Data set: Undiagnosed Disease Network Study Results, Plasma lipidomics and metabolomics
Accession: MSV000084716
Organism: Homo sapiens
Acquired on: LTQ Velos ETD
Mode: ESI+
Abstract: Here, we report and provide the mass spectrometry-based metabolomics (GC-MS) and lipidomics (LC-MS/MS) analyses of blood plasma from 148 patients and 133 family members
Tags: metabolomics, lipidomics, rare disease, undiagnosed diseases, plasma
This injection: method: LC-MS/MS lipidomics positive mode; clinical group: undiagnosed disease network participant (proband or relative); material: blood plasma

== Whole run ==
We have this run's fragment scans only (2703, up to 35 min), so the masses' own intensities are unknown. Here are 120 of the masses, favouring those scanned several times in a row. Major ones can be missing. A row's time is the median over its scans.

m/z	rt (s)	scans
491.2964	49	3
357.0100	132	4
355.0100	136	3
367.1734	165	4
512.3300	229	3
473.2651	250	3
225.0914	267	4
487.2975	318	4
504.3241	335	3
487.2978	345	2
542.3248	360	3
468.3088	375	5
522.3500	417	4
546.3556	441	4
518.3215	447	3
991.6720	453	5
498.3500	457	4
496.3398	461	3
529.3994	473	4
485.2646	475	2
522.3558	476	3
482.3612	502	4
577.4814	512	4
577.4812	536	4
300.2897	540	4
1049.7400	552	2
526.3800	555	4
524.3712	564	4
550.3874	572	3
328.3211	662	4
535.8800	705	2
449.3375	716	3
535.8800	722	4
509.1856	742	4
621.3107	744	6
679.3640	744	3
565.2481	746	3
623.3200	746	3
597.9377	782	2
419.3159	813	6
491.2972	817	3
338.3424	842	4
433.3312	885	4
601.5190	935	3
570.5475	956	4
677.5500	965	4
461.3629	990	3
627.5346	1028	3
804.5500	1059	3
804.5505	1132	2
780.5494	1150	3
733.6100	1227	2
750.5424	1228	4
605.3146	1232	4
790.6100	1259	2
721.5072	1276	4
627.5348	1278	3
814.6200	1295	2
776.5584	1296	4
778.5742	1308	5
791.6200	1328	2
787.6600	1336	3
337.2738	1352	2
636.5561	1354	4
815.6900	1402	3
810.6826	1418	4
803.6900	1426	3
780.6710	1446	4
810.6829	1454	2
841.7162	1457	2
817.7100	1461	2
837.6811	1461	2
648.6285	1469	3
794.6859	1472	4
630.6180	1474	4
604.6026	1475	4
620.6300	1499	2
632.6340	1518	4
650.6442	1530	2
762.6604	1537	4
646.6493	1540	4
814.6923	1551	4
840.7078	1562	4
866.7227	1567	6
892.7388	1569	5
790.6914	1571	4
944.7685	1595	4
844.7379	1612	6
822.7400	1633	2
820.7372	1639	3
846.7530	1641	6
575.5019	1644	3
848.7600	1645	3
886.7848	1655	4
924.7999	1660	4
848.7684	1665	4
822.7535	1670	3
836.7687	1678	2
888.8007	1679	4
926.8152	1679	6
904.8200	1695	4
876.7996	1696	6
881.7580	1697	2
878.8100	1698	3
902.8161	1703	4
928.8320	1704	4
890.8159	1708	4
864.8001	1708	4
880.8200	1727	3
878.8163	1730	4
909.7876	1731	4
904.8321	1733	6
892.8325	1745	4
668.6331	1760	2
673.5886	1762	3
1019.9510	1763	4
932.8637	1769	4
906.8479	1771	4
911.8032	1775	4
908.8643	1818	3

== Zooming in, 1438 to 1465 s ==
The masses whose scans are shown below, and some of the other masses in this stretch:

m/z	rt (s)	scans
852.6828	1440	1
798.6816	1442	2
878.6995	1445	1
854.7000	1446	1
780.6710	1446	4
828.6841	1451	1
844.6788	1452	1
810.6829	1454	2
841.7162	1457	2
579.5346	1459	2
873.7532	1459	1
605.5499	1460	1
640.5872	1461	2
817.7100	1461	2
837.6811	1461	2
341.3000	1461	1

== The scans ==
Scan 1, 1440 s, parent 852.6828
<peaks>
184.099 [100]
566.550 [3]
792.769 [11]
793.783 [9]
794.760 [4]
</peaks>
Ion formula probably C50H95NO7P+. A better scan would help confirm this.

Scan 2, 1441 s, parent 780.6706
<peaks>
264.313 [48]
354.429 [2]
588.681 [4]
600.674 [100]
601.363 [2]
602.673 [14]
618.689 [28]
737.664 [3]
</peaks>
The ion is C47H90NO7+. A better scan would help confirm this.

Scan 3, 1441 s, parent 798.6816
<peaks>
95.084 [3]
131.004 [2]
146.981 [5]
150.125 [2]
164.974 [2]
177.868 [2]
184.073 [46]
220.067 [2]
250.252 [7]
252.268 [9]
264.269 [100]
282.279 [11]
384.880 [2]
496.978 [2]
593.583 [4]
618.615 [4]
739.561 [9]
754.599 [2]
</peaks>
hexosylceramide; HexCer 18:1;O2/23:0; C47H91NO8; [M+H]+.
Peak assignments:
- 250.252 C17H32N+
- 252.268 C17H34N+
- 264.269 C18H34N+
- 282.279 C18H36NO+

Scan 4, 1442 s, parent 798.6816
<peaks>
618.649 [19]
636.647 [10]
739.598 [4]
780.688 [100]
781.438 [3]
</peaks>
Ion formula probably C47H92NO8+. Much of the strong signal is not assigned to this ion.

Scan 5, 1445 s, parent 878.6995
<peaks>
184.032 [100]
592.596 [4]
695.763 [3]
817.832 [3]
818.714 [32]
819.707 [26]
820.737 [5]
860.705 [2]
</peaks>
Ion formula probably C52H97NO7P+. A better scan would help confirm this.

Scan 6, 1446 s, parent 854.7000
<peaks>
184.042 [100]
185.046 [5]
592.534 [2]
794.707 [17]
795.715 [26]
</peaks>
Ion formula probably C50H97NO7P+. A better scan would help confirm this.

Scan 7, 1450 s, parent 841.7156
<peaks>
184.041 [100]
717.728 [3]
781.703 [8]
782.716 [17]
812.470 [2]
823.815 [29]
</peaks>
Ion formula probably C49H98N2O6P+. A better scan would help confirm this.

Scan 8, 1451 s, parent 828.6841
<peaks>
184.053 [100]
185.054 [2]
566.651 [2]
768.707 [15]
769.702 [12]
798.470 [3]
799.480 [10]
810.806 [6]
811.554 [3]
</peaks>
Lipid PC O-40:2 (C48H94NO7P, [M+H]+); chains and positions are not fixed. A better scan would help confirm this. (p = 0.93)

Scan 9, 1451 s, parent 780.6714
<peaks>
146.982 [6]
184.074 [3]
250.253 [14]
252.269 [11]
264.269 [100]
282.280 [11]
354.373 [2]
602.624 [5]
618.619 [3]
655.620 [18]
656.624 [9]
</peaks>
Ion C47H90NO7+, likely [M+H-H2O]+ of C47H91NO8; structure open. (p = 0.97).
Peak assignments:
- 250.253 C17H32N+
- 252.269 C17H34N+
- 264.269 C18H34N+
- 282.280 C18H36NO+
- 602.624 C41H80NO+ (C6H10O6 lost)

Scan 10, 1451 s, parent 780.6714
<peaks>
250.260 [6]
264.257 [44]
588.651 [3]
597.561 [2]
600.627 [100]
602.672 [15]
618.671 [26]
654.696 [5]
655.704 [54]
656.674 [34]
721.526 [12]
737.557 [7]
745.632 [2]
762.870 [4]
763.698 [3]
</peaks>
The ion is C47H90NO7+. A better scan would help confirm this.

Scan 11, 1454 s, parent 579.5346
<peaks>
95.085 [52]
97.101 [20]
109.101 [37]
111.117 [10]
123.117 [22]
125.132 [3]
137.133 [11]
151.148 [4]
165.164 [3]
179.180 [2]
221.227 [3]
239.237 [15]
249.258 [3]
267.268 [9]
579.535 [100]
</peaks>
Ion formula probably C37H71O4+.
Peak assignments:
- 95.085 C7H11+
- 97.101 C7H13+
- 109.101 C8H13+
- 111.117 C8H15+
- 123.117 C9H15+
- 125.132 C9H17+
- 137.133 C10H17+
- 151.148 C11H19+
- 165.164 C12H21+
- 221.227 C16H29+
- 239.237 C16H31O+
- 249.258 C18H33+
- 267.268 C18H35O+
- 579.535 C37H71O4+ (precursor)

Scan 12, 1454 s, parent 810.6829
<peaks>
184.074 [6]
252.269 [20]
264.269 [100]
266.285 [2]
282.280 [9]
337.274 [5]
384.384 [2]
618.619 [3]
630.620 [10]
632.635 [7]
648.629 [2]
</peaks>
Fragments are those of a hexosylceramide. Mass fits HexCer 18:1;O2/24:1, C48H91NO8, as [M+H]+. Double-bond positions are not determined.
Peak assignments:
- 252.269 C17H34N+
- 264.269 C18H34N+
- 282.280 C18H36NO+
- 337.274 C21H37O3+
- 630.620 C42H80NO2+ (C6H12O6 lost)
- 632.635 C42H82NO2+ (C6H10O6 lost)

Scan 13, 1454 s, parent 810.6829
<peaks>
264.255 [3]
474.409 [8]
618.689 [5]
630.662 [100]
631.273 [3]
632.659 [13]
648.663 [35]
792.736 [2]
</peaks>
The ion is C48H92NO8+. A better scan would help confirm this.

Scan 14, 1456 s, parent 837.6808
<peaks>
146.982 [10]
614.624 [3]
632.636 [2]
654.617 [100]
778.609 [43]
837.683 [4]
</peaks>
Probably SM 42:1;O2, C47H95N2O6P, as [M+Na]+. (p = 0.83).
Peak assignments:
- 146.982 C2H5NaO4P+
- 778.609 C44H86NNaO6P+ (C3H9N lost)
- 837.683 C47H95N2NaO6P+ (precursor)

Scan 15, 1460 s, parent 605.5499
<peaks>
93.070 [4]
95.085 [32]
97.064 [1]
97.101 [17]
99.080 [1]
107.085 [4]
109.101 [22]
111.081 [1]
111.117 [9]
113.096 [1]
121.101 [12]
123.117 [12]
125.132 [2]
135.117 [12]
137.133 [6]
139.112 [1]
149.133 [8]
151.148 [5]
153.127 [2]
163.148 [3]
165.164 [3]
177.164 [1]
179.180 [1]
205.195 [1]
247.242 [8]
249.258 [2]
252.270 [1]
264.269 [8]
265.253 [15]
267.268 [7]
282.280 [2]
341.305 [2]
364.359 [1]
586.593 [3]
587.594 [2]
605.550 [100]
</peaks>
Ion C39H73O4+, likely [M+H-H2O]+ of C39H74O5; structure open. (p = 0.95).
Peak assignments:
- 93.070 C7H9+
- 95.085 C7H11+
- 97.101 C7H13+
- 107.085 C8H11+
- 109.101 C8H13+
- 111.081 C7H11O+
- 111.117 C8H15+
- 121.101 C9H13+
- 123.117 C9H15+
- 125.132 C9H17+
- 135.117 C10H15+
- 137.133 C10H17+
- 139.112 C9H15O+
- 149.133 C11H17+
- 151.148 C11H19+
- 153.127 C10H17O+
- 163.148 C12H19+
- 165.164 C12H21+
- 247.242 C18H31+
- 249.258 C18H33+
- 265.253 C18H33O+
- 267.268 C18H35O+
- 341.305 C21H41O3+
- 605.550 C39H73O4+ (precursor)

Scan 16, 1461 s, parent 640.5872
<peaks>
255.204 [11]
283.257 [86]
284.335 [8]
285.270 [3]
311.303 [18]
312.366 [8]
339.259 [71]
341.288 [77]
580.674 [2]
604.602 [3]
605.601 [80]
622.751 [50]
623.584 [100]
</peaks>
Ion formula probably C39H78NO5+. Much of the strong signal is not assigned to this ion.

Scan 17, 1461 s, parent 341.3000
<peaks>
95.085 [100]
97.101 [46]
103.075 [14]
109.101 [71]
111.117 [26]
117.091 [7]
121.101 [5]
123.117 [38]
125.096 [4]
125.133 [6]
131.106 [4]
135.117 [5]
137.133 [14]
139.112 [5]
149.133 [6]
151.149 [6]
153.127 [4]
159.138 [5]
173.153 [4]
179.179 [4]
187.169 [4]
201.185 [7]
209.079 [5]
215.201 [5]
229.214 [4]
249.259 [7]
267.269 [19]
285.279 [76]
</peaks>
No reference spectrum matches. No formula scored well. Low-mass fragments fit 151.149 C11H19+, 139.112 C9H15O+, 137.133 C10H17+, 135.117 C10H15+, 125.133 C9H17+, 123.117 C9H15+, 117.091 C6H13O2+, 111.117 C8H15+, 109.101 C8H13+, 97.101 C7H13+, 95.085 C7H11+.

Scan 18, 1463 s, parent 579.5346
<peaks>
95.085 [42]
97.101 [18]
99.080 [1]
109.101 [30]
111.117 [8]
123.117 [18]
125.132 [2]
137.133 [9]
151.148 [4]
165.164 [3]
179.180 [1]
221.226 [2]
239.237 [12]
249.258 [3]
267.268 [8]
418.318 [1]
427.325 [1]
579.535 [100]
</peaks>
The ion is C37H71O4+. (p = 1.00). Likely class: Glycerolipids.
Peak assignments:
- 95.085 C7H11+
- 97.101 C7H13+
- 109.101 C8H13+
- 111.117 C8H15+
- 123.117 C9H15+
- 125.132 C9H17+
- 137.133 C10H17+
- 151.148 C11H19+
- 165.164 C12H21+
- 221.226 C16H29+
- 239.237 C16H31O+
- 249.258 C18H33+
- 267.268 C18H35O+
- 579.535 C37H71O4+ (precursor)

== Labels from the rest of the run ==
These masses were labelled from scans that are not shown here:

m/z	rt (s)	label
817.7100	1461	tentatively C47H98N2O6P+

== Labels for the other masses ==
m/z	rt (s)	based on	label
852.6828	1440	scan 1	tentatively C50H95NO7P+
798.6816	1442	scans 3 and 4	HexCer 18:1;O2/23:0, C47H91NO8 [M+H]+
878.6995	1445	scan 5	tentatively C52H97NO7P+
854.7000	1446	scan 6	tentatively C50H97NO7P+
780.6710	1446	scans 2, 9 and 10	probably C47H91NO8 [M+H-H2O]+
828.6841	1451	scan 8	likely PC O-40:2, C48H94NO7P [M+H]+
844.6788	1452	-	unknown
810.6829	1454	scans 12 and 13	HexCer 18:1;O2/24:1, C48H91NO8 [M+H]+
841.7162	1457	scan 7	tentatively C49H98N2O6P+
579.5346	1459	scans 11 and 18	tentatively C37H71O4+
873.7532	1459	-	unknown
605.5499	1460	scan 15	probably C39H74O5 [M+H-H2O]+
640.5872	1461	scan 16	tentatively C39H78NO5+ (the spectrum may be mixed)
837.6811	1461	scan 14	likely SM 42:1;O2, C47H95N2O6P [M+Na]+
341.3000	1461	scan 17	unknown